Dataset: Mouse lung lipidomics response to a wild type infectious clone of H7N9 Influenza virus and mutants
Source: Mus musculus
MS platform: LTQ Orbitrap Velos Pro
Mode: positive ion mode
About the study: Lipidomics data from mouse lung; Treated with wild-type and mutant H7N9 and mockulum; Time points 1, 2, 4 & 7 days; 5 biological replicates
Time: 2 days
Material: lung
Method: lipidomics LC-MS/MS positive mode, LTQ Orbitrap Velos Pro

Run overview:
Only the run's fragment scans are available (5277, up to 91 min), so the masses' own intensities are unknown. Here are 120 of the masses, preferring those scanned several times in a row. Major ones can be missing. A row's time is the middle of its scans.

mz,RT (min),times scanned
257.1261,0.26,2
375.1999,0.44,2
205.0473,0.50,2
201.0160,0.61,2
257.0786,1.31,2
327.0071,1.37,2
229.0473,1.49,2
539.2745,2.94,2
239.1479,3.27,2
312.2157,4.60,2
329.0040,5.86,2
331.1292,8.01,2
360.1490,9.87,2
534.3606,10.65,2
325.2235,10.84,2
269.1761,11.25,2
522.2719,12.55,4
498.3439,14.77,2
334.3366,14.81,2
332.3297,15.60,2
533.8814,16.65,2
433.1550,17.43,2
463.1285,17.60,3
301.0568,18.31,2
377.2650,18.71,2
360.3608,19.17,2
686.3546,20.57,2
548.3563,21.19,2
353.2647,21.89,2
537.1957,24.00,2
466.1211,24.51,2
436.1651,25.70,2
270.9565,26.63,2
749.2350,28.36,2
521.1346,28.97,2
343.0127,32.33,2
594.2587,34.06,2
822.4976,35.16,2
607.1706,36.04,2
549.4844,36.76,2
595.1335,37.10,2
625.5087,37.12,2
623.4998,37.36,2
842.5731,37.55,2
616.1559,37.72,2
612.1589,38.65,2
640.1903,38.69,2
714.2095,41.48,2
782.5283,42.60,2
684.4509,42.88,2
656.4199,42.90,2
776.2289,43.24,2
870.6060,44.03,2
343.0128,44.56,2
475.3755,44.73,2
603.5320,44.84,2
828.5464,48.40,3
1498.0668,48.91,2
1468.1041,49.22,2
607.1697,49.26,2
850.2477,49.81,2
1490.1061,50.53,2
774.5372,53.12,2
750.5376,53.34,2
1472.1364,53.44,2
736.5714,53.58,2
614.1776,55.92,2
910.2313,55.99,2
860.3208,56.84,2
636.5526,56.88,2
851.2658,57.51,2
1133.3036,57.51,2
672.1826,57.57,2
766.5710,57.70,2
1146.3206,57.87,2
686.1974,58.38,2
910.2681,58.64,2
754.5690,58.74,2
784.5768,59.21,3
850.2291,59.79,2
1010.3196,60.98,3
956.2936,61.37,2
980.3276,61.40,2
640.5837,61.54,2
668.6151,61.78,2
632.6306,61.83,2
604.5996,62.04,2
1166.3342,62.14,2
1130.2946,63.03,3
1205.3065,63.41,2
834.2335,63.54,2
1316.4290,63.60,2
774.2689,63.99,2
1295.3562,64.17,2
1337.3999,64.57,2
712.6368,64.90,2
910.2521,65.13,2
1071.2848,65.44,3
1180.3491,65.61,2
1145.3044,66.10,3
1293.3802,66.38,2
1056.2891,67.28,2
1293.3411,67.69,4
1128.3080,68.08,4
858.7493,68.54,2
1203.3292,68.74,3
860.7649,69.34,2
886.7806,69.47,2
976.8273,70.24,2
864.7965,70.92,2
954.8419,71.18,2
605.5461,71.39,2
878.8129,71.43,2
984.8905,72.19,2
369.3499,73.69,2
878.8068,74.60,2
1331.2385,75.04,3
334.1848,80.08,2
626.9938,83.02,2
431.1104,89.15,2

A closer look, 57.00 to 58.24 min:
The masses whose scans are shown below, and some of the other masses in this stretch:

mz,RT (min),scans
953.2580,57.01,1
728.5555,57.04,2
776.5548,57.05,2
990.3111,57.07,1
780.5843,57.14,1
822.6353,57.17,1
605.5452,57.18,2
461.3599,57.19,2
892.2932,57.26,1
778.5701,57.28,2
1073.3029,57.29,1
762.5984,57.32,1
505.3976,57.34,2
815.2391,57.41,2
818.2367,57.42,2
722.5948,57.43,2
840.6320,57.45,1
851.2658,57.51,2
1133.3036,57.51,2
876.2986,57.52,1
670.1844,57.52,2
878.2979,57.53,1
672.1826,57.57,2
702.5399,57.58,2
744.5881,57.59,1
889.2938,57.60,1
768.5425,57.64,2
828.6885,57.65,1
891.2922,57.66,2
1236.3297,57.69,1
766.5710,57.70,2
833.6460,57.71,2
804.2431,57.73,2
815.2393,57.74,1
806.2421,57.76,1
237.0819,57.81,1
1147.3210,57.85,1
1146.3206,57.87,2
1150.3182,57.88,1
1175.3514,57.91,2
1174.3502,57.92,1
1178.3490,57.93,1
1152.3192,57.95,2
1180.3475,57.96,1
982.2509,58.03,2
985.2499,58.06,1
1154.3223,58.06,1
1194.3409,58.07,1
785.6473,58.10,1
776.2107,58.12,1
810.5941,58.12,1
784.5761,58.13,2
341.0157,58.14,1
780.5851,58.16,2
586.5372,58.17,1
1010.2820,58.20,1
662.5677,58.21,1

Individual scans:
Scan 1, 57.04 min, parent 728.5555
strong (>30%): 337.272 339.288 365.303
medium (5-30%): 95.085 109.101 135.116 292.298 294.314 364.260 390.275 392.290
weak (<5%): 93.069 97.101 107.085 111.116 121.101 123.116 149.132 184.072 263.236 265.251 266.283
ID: C41H79NO7P+; most likely C41H78NO7P as [M+H]+. No structure assigned. Estimated probability 1.00. Class: Glycerophospholipids.
Annotated peaks:
392.290 = C20H43NO4P+
390.275 = C20H41NO4P+
365.303 = C23H41O3+
364.260 = C18H39NO4P+
339.288 = C21H39O3+
337.272 = C21H37O3+
294.314 = C20H40N+
292.298 = C20H38N+
266.283 = C18H36N+
135.116 = C10H15+
123.116 = C9H15+
121.101 = C9H13+
109.101 = C8H13+
97.101 = C7H13+
95.085 = C7H11+

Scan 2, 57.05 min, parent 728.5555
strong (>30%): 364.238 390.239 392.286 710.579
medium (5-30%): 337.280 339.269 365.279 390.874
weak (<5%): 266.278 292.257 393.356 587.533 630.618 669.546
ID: Tentative composition C41H79NO7P+. Estimated probability 0.88. Class: Glycerophospholipids.
Annotated peaks:
365.279 = C19H42O4P+

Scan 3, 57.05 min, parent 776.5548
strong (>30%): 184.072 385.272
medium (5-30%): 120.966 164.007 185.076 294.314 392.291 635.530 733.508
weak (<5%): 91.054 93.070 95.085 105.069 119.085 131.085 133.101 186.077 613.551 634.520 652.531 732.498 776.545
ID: The ion is C45H79NO7P+. Estimated probability 0.99. Class: Glycerophospholipids.
Annotated peaks:
613.551 = C41H73O3+
392.291 = C20H43NO4P+
385.272 = C25H37O3+
294.314 = C20H40N+
184.072 = C5H15NO4P+

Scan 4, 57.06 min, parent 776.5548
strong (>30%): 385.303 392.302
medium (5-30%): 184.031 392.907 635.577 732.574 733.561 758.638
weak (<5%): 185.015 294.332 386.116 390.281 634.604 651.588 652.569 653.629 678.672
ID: A weak lead: PE 40:5, C45H80NO8P, [M+H-H2O]+. Estimated probability 0.63.
Annotated peaks:
635.577 = C44H75O2+

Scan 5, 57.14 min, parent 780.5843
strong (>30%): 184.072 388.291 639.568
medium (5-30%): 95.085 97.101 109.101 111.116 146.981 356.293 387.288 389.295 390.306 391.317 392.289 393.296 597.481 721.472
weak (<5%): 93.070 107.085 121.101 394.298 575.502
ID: Mass differences fit C2H8NO4P to 639.568. Low-mass fragments fit 111.116 C8H15+, 109.101 C8H13+, 97.101 C7H13+, 95.085 C7H11+. No confident formula. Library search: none.

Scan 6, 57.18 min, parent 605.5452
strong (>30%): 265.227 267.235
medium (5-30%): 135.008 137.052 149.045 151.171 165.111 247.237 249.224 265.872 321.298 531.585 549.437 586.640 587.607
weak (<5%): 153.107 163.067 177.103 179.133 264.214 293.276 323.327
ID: The ion is C39H73O4+. A better scan would help confirm this. Much of the strong signal is not assigned to this ion.

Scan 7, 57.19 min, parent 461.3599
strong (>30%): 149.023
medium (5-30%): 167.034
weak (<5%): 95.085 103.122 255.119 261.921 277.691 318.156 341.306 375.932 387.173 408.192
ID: C29H49O4+; most likely C29H48O4 as [M+H]+. No structure assigned. Estimated probability 0.90. Class: Benzene and substituted derivatives.
Annotated peaks:
167.034 = C8H7O4+
149.023 = C8H5O3+
Structure candidates for C29H48O4 [M+H]+, most likely first:
1-O-decyl 2-O-undecyl benzene-1,2-dicarboxylate, CCCCCCCCCCCOC(=O)c1ccccc1C(=O)OCCCCCCCCCC (0.16)
2-henicosoxycarbonylbenzoic acid, CCCCCCCCCCCCCCCCCCCCCOC(=O)c1ccccc1C(=O)O (0.10)
2-O-heptan-2-yl 1-O-tetradecyl benzene-1,2-dicarboxylate, CCCCCCCCCCCCCCOC(=O)c1ccccc1C(=O)OC(C)CCCCC (0.03)
not listed (0.71)

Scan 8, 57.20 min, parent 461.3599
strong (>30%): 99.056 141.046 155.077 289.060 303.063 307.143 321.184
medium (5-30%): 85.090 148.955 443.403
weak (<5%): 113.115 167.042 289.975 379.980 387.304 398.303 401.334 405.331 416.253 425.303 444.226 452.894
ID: The ion is C29H49O4+. A better scan would help confirm this. Much of the strong signal is not assigned to this ion.

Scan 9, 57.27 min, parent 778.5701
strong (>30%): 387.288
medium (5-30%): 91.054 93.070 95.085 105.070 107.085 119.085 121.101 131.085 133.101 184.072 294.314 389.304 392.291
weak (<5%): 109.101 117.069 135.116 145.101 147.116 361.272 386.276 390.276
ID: The ion is C45H81NO7P+. Estimated probability 1.00. Class: Glycerophospholipids.
Annotated peaks:
392.291 = C20H43NO4P+
389.304 = C25H41O3+
387.288 = C25H39O3+
294.314 = C20H40N+
184.072 = C5H15NO4P+
135.116 = C10H15+
133.101 = C10H13+
131.085 = C10H11+
121.101 = C9H13+
119.085 = C9H11+
109.101 = C8H13+
107.085 = C8H11+
105.070 = C8H9+
95.085 = C7H11+
93.070 = C7H9+
91.054 = C7H7+

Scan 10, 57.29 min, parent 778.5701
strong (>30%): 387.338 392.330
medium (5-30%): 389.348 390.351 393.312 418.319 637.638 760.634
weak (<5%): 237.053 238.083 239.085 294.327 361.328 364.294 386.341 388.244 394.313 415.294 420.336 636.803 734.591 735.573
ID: The ion is C45H81NO7P+. Estimated probability 0.98. Class: Glycerophospholipids. A better scan would help confirm this.
Annotated peaks:
392.330 = C28H42N+

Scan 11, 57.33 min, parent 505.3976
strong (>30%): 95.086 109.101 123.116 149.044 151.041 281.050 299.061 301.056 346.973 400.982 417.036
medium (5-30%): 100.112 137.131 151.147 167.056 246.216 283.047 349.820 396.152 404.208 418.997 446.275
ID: Low-mass fragments fit 151.147 C11H19+, 137.131 C10H17+, 123.116 C9H15+, 109.101 C8H13+, 100.112 C6H14N+, 95.086 C7H11+. No confident formula. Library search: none.

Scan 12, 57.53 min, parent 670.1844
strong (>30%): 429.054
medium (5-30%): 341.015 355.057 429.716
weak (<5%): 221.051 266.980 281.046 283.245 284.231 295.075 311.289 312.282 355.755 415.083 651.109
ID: Likely siloxane background ion. A better scan would help confirm this. Estimated probability 0.93.

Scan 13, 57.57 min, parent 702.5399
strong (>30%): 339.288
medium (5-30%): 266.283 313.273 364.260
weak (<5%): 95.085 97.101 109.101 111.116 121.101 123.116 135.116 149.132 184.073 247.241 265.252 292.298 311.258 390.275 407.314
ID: C39H77NO7P+; most likely C39H76NO7P as [M+H]+. No structure assigned. Estimated probability 0.99. Class: Glycerophospholipids.
Annotated peaks:
364.260 = C18H39NO4P+
339.288 = C21H39O3+
313.273 = C19H37O3+
266.283 = C18H36N+
135.116 = C10H15+

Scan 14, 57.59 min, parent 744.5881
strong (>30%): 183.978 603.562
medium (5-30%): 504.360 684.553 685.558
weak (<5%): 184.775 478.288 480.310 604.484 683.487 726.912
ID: C42H83NO7P+; most likely C42H82NO7P as [M+H]+. No structure assigned. Estimated probability 0.72.

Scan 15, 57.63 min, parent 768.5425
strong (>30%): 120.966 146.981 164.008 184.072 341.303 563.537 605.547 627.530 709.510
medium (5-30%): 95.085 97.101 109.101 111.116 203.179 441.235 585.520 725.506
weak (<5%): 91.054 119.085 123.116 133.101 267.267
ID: Low-mass fragments fit 111.116 C8H15+, 109.101 C8H13+, 97.101 C7H13+, 95.085 C7H11+. No confident formula. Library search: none.

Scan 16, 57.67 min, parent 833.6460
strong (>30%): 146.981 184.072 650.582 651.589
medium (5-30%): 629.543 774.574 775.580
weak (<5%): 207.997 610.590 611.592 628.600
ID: The ion is C47H91N2NaO6P+. Estimated probability 0.98. Class: Sphingolipids.
Annotated peaks:
775.580 = C44H83NNaO6P+•
774.574 = C44H82NNaO6P+ loss of C3H9N
146.981 = C2H5NaO4P+

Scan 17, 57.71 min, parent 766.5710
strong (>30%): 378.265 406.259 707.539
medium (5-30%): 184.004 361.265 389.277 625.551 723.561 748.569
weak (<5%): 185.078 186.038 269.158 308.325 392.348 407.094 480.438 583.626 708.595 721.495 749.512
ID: Tentative composition C44H81NO7P+. A better scan would help confirm this.

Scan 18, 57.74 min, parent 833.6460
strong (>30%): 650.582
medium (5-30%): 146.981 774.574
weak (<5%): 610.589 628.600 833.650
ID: Likely the lipid SM 42:3;O2 (C47H91N2O6P, [M+Na]+). Estimated probability 0.82.
Annotated peaks:
833.650 = C47H91N2NaO6P+ precursor
774.574 = C44H82NNaO6P+ loss of C3H9N
146.981 = C2H5NaO4P+

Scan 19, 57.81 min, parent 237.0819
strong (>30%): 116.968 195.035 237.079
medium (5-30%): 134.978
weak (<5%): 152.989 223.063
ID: Likely inorganic or metal-containing ion. Estimated probability 0.93.

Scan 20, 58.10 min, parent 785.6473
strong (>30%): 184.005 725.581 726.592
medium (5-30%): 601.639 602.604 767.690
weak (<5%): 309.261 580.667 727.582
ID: Tentative composition C45H90N2O6P+. Estimated probability 0.82.
Annotated peaks:
725.581 = C43H82O6P+ loss of C2H8N2
601.639 = C41H81N2+

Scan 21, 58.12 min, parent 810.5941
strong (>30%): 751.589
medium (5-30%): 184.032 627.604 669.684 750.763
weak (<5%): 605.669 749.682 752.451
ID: Tentative composition C46H85NO8P+. A better scan would help confirm this.

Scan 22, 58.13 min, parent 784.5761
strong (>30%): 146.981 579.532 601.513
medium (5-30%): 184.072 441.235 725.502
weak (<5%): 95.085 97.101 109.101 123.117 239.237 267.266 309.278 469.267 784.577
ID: Tentative composition C42H84NNaO8P+. Estimated probability 0.63. Class: Glycerophospholipids.
Annotated peaks:
784.577 = C42H84NNaO8P+ precursor
725.502 = C39H75NaO8P+ loss of C3H9N
441.235 = C21H39NaO6P+
146.981 = C2H5NaO4P+

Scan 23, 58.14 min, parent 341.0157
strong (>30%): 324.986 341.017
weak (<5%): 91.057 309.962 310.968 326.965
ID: Formula candidates: C14H14ClN2O2S2+, score 0.28; C10H13O11S+, score 0.15. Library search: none.

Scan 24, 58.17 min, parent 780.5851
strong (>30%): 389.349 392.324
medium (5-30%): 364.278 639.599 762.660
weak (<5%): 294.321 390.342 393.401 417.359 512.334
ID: Tentative composition C45H83NO7P+.

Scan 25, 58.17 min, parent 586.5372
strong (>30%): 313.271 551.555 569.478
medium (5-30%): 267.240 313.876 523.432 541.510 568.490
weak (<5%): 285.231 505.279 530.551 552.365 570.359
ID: Tentative composition C35H72NO5+.

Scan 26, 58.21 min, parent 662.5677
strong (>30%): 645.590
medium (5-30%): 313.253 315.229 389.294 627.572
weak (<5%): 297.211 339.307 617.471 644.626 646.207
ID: The ion is C41H76NO5+. A better scan would help confirm this. Much of the strong signal is not assigned to this ion.

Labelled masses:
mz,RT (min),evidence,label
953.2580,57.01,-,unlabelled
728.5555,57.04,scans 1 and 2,probably C41H78NO7P [M+H]+
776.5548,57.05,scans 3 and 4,"tentatively PE 40:5, C45H80NO8P [M+H-H2O]+"
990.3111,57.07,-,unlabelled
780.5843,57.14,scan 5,unlabelled
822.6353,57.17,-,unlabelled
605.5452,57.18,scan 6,probably C39H73O4+ (the spectrum may be mixed)
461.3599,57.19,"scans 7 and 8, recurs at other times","probably C29H48O4 [M+H]+ (perhaps background, or a peak's tail)"
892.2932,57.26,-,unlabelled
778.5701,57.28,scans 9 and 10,C45H81NO7P+
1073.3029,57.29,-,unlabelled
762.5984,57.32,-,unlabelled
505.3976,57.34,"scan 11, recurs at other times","unlabelled (perhaps background, or a peak's tail)"
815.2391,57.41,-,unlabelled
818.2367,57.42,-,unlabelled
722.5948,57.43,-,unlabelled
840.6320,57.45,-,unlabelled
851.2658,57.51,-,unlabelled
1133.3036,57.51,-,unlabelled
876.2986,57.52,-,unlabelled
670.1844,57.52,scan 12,probably a siloxane background ion
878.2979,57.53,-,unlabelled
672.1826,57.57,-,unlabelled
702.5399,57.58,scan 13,probably C39H76NO7P [M+H]+
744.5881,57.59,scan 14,probably C42H82NO7P [M+H]+
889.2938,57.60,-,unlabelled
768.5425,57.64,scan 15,unlabelled
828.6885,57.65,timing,probably [M+NH4]+ of the molecule that gives 833.6460 (likely SM 42:3;O2)
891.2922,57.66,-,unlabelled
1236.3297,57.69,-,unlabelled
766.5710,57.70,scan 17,tentatively C44H81NO7P+
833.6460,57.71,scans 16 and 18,"likely SM 42:3;O2, C47H91N2O6P [M+Na]+"
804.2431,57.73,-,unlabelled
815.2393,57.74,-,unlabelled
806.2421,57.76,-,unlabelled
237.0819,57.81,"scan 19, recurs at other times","probably an inorganic or metal-containing ion (perhaps background, or a peak's tail)"
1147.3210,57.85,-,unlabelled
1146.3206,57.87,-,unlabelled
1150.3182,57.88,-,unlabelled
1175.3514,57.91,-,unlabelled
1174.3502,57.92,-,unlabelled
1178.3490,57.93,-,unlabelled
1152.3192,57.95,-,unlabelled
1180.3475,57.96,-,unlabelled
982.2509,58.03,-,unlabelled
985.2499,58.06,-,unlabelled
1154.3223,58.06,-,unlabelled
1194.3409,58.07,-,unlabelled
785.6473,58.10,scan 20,tentatively C45H90N2O6P+
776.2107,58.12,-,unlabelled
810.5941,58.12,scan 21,tentatively C46H85NO8P+
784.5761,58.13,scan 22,tentatively C42H84NNaO8P+
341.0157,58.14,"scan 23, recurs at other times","unlabelled (perhaps background, or a peak's tail)"
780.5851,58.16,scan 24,tentatively C45H83NO7P+
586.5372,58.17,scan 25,tentatively C35H72NO5+
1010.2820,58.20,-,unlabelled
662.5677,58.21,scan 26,probably C41H76NO5+ (the spectrum may be mixed)

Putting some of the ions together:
- At 57.71 min, 2 masses probably come from one molecule, likely SM 42:3;O2 (C47H91N2O6P): 833.6460 [M+Na]+ and 828.6885 [M+NH4]+.